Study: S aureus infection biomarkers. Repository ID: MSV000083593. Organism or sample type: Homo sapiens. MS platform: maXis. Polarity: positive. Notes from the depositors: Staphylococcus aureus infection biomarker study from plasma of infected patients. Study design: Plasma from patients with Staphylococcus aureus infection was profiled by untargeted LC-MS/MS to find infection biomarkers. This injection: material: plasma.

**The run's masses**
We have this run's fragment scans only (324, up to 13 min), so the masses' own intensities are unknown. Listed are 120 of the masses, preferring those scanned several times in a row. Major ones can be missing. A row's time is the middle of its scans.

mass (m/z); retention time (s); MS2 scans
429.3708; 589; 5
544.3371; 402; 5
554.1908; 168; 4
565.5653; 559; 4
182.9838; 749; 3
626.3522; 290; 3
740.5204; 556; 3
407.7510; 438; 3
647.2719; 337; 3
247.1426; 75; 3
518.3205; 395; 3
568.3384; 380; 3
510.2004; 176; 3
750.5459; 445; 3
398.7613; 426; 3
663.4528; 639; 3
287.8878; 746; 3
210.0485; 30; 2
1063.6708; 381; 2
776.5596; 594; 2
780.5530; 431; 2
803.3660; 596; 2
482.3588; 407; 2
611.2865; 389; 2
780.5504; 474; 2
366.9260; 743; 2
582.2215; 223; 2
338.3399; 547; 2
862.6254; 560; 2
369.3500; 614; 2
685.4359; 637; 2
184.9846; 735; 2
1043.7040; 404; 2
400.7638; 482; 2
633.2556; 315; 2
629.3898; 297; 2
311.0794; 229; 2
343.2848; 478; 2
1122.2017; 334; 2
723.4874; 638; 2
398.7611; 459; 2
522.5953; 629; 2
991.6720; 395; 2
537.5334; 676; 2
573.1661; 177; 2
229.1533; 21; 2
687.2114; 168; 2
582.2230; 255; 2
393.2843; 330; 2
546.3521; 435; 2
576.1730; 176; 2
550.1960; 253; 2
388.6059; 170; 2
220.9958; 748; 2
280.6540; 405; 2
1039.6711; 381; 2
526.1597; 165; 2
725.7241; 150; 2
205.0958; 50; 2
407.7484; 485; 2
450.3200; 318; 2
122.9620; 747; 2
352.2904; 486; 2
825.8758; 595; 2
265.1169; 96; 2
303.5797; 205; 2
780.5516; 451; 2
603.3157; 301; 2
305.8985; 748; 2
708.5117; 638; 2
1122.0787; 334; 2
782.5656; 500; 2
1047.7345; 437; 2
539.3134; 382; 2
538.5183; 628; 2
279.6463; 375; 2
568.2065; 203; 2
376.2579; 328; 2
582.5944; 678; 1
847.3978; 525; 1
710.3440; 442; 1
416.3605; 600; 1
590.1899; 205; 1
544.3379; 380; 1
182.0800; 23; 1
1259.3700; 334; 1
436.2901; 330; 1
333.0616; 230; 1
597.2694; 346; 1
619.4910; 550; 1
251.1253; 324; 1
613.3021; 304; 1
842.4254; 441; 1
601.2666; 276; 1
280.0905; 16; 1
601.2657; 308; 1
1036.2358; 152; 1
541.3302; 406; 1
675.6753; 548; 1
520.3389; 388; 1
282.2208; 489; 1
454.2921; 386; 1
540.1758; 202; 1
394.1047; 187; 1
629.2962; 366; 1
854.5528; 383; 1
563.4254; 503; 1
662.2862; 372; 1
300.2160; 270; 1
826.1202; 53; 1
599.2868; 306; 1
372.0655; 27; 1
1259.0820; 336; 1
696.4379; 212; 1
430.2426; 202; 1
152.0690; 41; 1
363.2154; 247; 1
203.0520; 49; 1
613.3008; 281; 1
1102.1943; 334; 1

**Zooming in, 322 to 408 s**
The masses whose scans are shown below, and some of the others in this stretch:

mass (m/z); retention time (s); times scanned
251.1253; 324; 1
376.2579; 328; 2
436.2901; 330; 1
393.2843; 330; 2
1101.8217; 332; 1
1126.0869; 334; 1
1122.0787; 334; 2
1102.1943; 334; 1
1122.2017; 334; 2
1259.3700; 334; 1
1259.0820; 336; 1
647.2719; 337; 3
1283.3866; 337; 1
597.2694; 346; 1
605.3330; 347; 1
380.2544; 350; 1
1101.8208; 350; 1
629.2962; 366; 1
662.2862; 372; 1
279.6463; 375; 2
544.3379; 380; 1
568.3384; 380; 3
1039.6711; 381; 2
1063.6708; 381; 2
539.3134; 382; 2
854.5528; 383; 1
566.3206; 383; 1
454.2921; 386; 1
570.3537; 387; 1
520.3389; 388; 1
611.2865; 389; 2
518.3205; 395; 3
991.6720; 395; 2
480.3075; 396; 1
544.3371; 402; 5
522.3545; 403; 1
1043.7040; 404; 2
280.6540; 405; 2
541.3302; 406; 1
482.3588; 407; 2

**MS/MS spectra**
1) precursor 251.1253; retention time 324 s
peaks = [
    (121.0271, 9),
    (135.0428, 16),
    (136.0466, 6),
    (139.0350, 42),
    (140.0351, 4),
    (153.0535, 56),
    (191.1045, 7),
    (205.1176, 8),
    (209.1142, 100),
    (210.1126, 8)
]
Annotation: C14H19O4+; most likely C14H18O4 as [M+H]+. No structure assigned.
Fragment ions:
  121.0271 C7H5O2+
  135.0428 C8H7O2+
  153.0535 C8H9O3+
  191.1045 C12H15O2+
  209.1142 C12H17O3+

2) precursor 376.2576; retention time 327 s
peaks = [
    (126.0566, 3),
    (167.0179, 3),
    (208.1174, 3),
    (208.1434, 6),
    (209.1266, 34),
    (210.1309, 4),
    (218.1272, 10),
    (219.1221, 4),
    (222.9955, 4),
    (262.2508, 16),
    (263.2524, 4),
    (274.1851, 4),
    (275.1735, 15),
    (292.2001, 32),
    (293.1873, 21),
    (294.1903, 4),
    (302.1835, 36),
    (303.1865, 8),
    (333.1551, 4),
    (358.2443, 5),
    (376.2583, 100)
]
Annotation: [M+H]+ of C21H33N3O3; best candidate, uncertain: CC(C)(C)C(=O)Nc1cc(NC(=O)C(C)(C)C)cc(NC(=O)C(C)(C)C)c1. Likely class: Benzene and substituted derivatives.
Fragment ions:
  208.1434 C11H18N3O+
  209.1266 C11H17N2O2+
  218.1272 C12H16N3O+
  262.2508 C18H32N+
  275.1735 C16H23N2O2+
  292.2001 C16H26N3O2+
  302.1835 C17H24N3O2+
  358.2443 C21H32N3O2+
  376.2583 C21H34N3O3+ precursor
Possible structures for C21H33N3O3 [M+H]+ (probability):
  CC(C)(C)C(=O)Nc1cc(NC(=O)C(C)(C)C)cc(NC(=O)C(C)(C)C)c1, p=0.68
  other, p=0.32

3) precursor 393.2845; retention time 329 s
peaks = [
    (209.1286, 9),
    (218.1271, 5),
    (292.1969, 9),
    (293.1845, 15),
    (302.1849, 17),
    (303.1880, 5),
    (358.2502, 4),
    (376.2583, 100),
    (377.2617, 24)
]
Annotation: Comes out with scan 2, and the two masses fit one molecule, C21H33N3O3, as [M+H]+ there and [M+NH4]+ here. [M+NH4]+ of C21H33N3O3; best candidate, uncertain: CC(C)(C)C(=O)Nc1cc(NC(=O)C(C)(C)C)cc(NC(=O)C(C)(C)C)c1. Likely class: Benzene and substituted derivatives.
Fragment ions:
  218.1271 C12H16N3O+
  293.1845 C16H25N2O3+
  302.1849 C19H26O3+•
  376.2583 C21H34N3O3+
Possible structures for C21H33N3O3 [M+NH4]+ (probability):
  CC(C)(C)C(=O)Nc1cc(NC(=O)C(C)(C)C)cc(NC(=O)C(C)(C)C)c1, p=0.67
  N-[3,5-bis(2-methylbutanoylamino)phenyl]-2-methylbutanamide, CCC(C)C(=O)Nc1cc(NC(=O)C(C)CC)cc(NC(=O)C(C)CC)c1, p=0.05
  other, p=0.28

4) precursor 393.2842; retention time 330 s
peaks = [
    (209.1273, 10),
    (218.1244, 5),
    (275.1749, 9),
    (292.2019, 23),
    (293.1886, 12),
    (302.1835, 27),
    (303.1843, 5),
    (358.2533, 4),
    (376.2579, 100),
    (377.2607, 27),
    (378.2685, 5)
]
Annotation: Elutes with scan 2, and the two masses fit one molecule, C21H33N3O3, as [M+H]+ there and [M+NH4]+ here. [M+NH4]+ of C21H33N3O3; best candidate, uncertain: CC(C)(C)C(=O)Nc1cc(NC(=O)C(C)(C)C)cc(NC(=O)C(C)(C)C)c1. Likely class: Benzene and substituted derivatives.
Fragment ions:
  209.1273 C11H17N2O2+
  275.1749 C16H23N2O2+
  293.1886 C19H23N3+•
  302.1835 C19H26O3+•
  376.2579 C21H34N3O3+
Possible structures for C21H33N3O3 [M+NH4]+ (probability):
  CC(C)(C)C(=O)Nc1cc(NC(=O)C(C)(C)C)cc(NC(=O)C(C)(C)C)c1, p=0.67
  N-[3,5-bis(2-methylbutanoylamino)phenyl]-2-methylbutanamide, CCC(C)C(=O)Nc1cc(NC(=O)C(C)CC)cc(NC(=O)C(C)CC)c1, p=0.05
  other, p=0.28

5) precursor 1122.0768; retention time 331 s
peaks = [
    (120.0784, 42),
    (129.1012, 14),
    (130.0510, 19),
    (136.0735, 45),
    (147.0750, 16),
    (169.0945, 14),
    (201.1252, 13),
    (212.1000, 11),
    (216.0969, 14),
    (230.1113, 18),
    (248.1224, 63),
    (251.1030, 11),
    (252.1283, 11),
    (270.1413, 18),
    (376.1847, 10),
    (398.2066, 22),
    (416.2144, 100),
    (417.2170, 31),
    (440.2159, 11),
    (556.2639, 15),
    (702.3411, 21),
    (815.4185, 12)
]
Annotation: By mass alone: 147.0750 C5H11N2O3+. No confident formula. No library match.

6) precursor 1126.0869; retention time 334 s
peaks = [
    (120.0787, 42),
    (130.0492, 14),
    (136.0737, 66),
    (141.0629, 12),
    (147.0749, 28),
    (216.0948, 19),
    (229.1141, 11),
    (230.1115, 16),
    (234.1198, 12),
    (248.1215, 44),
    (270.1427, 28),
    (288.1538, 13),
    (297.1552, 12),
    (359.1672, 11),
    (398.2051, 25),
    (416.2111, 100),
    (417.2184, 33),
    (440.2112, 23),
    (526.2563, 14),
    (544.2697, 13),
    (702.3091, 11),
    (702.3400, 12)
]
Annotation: By mass alone: 147.0749 C5H11N2O3+, 130.0492 C5H8NO3+. No confident formula. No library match.

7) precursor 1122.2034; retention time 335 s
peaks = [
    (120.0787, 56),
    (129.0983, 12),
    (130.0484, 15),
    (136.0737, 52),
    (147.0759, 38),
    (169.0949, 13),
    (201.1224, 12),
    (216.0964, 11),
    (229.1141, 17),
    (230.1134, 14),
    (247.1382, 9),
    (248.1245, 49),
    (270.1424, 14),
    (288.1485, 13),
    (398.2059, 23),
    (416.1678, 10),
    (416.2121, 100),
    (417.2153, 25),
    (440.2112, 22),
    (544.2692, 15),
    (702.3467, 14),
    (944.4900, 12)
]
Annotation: By mass alone: 130.0484 C5H8NO3+. No confident formula. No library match.

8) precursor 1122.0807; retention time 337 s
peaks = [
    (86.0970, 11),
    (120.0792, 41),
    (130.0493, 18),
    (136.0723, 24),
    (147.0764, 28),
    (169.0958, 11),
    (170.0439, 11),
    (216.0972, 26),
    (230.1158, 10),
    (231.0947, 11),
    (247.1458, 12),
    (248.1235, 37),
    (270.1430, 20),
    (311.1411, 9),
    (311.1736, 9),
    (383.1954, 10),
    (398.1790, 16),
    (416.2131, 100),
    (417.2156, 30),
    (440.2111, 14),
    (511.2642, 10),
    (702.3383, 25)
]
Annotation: By mass alone: 130.0493 C5H8NO3+. No confident formula. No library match.

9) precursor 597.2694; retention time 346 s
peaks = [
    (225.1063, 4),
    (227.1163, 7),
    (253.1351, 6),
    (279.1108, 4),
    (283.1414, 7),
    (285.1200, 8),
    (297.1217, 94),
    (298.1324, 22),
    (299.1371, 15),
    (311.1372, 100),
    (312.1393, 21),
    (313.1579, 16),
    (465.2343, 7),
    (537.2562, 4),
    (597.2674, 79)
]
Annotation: C34H37N4O6+; most likely C34H36N4O6 as [M+H]+. No structure assigned. Likely class: Tetrapyrroles and derivatives.
Fragment ions:
  225.1063 C7H17N2O6+
  227.1163 C14H15N2O+
  279.1108 C17H15N2O2+
  283.1414 C17H19N2O2+
  285.1200 C16H17N2O3+
  297.1217 C17H17N2O3+
  298.1324 C20H16N3+
  299.1371 C17H19N2O3+
  311.1372 C18H19N2O3+
  313.1579 C23H21O+
  465.2343 C27H33N2O5+
  597.2674 C34H37N4O6+ precursor
Possible structures for C34H36N4O6 [M+H]+ (probability):
  C=CC1=C(C)C(C=c2[nH]c(=Cc3[nH]c(C=C4NC(=O)C(C)=C4C=C)c(C)c3CCC(=O)O)c(CCC(=O)OC)c2C)=NC1=O (in silico), p=0.05
  C=CC1=C(C)C(C=c2[nH]c(=Cc3[nH]c(C=C4NC(=O)C(C)=C4C=C)c(C)c3CCC(=O)OC)c(CCC(=O)O)c2C)=NC1=O (in silico), p=0.05
  other, p=0.90

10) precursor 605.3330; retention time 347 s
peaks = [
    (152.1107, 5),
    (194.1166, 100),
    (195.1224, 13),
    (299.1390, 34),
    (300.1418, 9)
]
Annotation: Ion formula probably C34H45N4O6+. This scan alone may not settle the call.
Fragment ions:
  194.1166 C11H16NO2+

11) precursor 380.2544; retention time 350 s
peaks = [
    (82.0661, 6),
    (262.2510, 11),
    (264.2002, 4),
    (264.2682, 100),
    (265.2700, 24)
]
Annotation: The ion is C18H39NO5P+.

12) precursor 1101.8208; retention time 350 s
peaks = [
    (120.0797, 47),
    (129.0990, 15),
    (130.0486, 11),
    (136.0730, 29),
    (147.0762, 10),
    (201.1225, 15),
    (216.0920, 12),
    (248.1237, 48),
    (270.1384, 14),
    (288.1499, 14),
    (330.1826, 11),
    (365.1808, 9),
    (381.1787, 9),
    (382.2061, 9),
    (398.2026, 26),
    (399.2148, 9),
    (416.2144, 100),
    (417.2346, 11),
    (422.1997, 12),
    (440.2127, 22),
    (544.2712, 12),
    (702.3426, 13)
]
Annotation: By mass alone: 130.0486 C5H8NO3+, 120.0797 C8H10N+. Often a marker: 120.0797 (phenylalanine immonium); isomers are possible. No confident formula. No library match.

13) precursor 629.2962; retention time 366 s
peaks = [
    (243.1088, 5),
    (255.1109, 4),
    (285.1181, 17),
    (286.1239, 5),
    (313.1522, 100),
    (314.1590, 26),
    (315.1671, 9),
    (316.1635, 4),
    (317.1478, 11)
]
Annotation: Ion formula probably C35H41N4O7+. Likely class: Tetrapyrroles and derivatives.
Fragment ions:
  255.1109 C15H15N2O2+
  285.1181 C11H17N4O5+
  313.1522 C18H21N2O3+
  314.1590 C15H24NO6+
  315.1671 C18H23N2O3+
  317.1478 C17H21N2O4+

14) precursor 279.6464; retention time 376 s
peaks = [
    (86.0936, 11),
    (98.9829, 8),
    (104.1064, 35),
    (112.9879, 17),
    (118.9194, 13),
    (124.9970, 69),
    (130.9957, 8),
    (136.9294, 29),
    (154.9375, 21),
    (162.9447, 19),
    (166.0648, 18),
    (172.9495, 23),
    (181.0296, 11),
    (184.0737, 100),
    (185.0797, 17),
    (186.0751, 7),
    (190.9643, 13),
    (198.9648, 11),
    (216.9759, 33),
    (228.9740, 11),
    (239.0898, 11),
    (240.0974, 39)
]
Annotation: No confident formula. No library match.

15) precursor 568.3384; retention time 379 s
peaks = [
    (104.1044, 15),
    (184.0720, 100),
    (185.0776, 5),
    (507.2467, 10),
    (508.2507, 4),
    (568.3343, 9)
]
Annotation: Likely the lipid LPC 22:6 (C30H50NO7P, [M+H]+).
Fragment ions:
  184.0720 C5H15NO4P+
  568.3343 C30H51NO7P+ precursor

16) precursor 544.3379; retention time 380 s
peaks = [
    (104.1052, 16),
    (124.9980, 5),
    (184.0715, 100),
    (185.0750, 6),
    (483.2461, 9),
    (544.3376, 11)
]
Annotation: [M+H]+ of LPC 20:4, C28H50NO7P (rule-based lipid annotation).
Fragment ions:
  104.1052 C5H14NO+
  124.9980 C2H6O4P+
  184.0715 C5H15NO4P+
  544.3376 C28H51NO7P+ precursor

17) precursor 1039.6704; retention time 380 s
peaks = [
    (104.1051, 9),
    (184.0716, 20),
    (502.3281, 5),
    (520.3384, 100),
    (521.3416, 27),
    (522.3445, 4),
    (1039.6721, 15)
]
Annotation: Ion formula probably C52H101N2O14P2+. Some main peaks are unassigned, so the spectrum may be mixed.

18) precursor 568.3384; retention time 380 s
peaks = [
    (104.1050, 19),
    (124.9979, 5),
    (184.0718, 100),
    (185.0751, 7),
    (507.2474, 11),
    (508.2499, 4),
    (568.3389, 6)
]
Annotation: Likely the lipid LPC 22:6 (C30H50NO7P, [M+H]+).
Fragment ions:
  104.1050 C5H14NO+
  124.9979 C2H6O4P+
  184.0718 C5H15NO4P+
  568.3389 C30H51NO7P+ precursor

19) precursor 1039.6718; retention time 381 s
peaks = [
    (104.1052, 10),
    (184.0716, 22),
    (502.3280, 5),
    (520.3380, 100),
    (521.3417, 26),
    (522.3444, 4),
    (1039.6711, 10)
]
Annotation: Ion formula probably C52H101N2O14P2+. Some main peaks are unassigned, so the spectrum may be mixed.

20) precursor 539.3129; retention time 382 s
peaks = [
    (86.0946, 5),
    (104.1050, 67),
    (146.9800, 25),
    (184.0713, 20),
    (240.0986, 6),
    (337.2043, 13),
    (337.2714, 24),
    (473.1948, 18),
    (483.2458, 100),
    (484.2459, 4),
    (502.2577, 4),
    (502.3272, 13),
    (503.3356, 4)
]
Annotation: Neutral losses: C4H8 to 483.2458. By mass alone: 104.1050 C5H14NO+. Often a marker: 104.1050 (choline); isomers are possible. No confident formula. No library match.

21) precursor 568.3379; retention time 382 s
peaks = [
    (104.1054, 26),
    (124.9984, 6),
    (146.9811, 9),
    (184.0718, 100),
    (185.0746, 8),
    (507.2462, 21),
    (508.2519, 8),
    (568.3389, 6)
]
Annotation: Likely the lipid LPC 22:6 (C30H50NO7P, [M+H]+).
Fragment ions:
  104.1054 C5H14NO+
  124.9984 C2H6O4P+
  184.0718 C5H15NO4P+
  568.3389 C30H51NO7P+ precursor

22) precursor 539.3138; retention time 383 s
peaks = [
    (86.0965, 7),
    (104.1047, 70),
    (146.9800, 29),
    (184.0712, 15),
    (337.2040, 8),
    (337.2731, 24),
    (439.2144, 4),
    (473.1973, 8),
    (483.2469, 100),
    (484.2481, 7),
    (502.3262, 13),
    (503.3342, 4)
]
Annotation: Neutral losses: C4H8 to 483.2469. By mass alone: 86.0965 C5H12N+. No confident formula. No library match.

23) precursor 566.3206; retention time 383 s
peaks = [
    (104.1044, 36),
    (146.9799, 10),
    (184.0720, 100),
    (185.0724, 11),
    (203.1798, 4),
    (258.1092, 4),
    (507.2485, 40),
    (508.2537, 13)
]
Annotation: Appears at about the same time as scan 16, and together they fit one molecule, C28H50NO7P, as [M+H]+ there and [M+Na]+ here. The ion is then C28H50NNaO7P+.

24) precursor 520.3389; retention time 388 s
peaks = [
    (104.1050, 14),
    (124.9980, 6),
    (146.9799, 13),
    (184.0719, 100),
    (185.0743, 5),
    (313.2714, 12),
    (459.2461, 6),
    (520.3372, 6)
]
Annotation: A weak lead: LPC 18:2, C26H50NO7P, [M+H]+.
Fragment ions:
  104.1050 C5H14NO+
  124.9980 C2H6O4P+
  184.0719 C5H15NO4P+
  313.2714 C19H37O3+
  520.3372 C26H51NO7P+ precursor

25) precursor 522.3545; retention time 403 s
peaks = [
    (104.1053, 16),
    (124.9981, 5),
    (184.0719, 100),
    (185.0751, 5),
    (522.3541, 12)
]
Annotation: Level 3: LPC 18:1 | C26H52NO7P | [M+H]+.
Fragment ions:
  104.1053 C5H14NO+
  124.9981 C2H6O4P+
  184.0719 C5H15NO4P+
  522.3541 C26H53NO7P+ precursor

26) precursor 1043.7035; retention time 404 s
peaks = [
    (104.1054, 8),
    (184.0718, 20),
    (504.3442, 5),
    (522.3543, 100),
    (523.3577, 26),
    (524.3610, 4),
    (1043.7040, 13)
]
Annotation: Elutes with scan 25, and together they fit one molecule, C26H52NO7P, as [M+H]+ there and [2M+H]+ here. The ion is then C52H105N2O14P2+.

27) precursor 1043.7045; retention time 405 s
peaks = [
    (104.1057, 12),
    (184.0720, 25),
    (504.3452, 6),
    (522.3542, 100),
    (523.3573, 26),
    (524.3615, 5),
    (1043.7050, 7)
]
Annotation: Appears at about the same time as scan 25, and together they fit one molecule, C26H52NO7P, as [M+H]+ there and [2M+H]+ here. So this ion is probably C52H105N2O14P2+.

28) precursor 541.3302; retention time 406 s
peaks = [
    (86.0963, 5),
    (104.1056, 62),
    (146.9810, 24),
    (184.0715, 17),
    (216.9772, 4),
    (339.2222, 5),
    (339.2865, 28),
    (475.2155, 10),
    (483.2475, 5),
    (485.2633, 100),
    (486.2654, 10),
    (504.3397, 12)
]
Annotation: Neutral losses: C4H8 to 485.2633. By mass alone: 104.1056 C5H14NO+. Often a marker: 104.1056 (choline); isomers are possible. No confident formula. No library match.

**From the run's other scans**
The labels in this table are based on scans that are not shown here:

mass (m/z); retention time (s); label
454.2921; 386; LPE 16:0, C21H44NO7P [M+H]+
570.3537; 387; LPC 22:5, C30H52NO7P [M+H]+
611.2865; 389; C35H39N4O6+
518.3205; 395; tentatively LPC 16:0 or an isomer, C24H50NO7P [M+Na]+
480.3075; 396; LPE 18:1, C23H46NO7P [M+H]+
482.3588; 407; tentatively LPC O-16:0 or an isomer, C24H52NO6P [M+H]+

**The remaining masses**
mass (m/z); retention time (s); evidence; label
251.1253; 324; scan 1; probably C14H18O4 [M+H]+
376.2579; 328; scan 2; tentatively CC(C)(C)C(=O)Nc1cc(NC(=O)C(C)(C)C)cc(NC(=O)C(C)(C)C)c1, C21H33N3O3 [M+H]+, usually a lab contaminant
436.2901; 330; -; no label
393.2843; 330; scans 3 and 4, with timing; probably [M+NH4]+ of the molecule that gives 376.2579 (C21H33N3O3), usually a lab contaminant
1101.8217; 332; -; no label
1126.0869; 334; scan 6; no label
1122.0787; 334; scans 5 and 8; no label
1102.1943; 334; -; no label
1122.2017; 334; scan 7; no label
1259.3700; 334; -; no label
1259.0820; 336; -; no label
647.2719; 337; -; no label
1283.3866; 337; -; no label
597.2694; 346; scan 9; probably C34H36N4O6 [M+H]+
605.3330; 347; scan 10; tentatively C34H45N4O6+
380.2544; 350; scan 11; probably C18H39NO5P+
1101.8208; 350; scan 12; no label
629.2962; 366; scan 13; tentatively C35H41N4O7+
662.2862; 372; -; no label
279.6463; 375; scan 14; no label
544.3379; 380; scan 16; LPC 20:4, C28H50NO7P [M+H]+
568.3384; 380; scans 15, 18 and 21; likely LPC 22:6, C30H50NO7P [M+H]+
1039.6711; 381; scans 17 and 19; tentatively C52H101N2O14P2+ (the spectrum may be mixed)
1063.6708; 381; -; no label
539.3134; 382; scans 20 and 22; no label
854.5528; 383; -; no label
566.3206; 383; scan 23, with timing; probably [M+Na]+ of the molecule that gives 544.3379 (LPC 20:4)
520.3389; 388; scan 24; tentatively LPC 18:2, C26H50NO7P [M+H]+
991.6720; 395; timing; probably [2M+H]+ of the molecule that gives 518.3205 (tentatively LPC 16:0 or an isomer)
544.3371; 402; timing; probably [M+Na]+ of the molecule that gives 522.3545 (LPC 18:1)
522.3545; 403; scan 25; LPC 18:1, C26H52NO7P [M+H]+
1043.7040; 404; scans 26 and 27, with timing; probably [2M+H]+ of the molecule that gives 522.3545 (LPC 18:1)
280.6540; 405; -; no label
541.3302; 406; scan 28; no label

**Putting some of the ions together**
- At 328 s, 2 masses probably come from one molecule, tentatively CC(C)(C)C(=O)Nc1cc(NC(=O)C(C)(C)C)cc(NC(=O)C(C)(C)C)c1 (C21H33N3O3), usually a lab contaminant: 376.2579 [M+H]+ and 393.2843 [M+NH4]+.
- At 380 s, 2 masses probably come from one molecule, LPC 20:4 (C28H50NO7P): 544.3379 [M+H]+ and 566.3206 [M+Na]+.
- At 395 s, 2 masses probably come from one molecule, tentatively LPC 16:0 or an isomer (C24H50NO7P): 518.3205 [M+Na]+ and 991.6720 [2M+H]+.
- At 403 s, 3 masses probably come from one molecule, LPC 18:1 (C26H52NO7P): 522.3545 [M+H]+, 544.3371 [M+Na]+ and 1043.7040 [2M+H]+.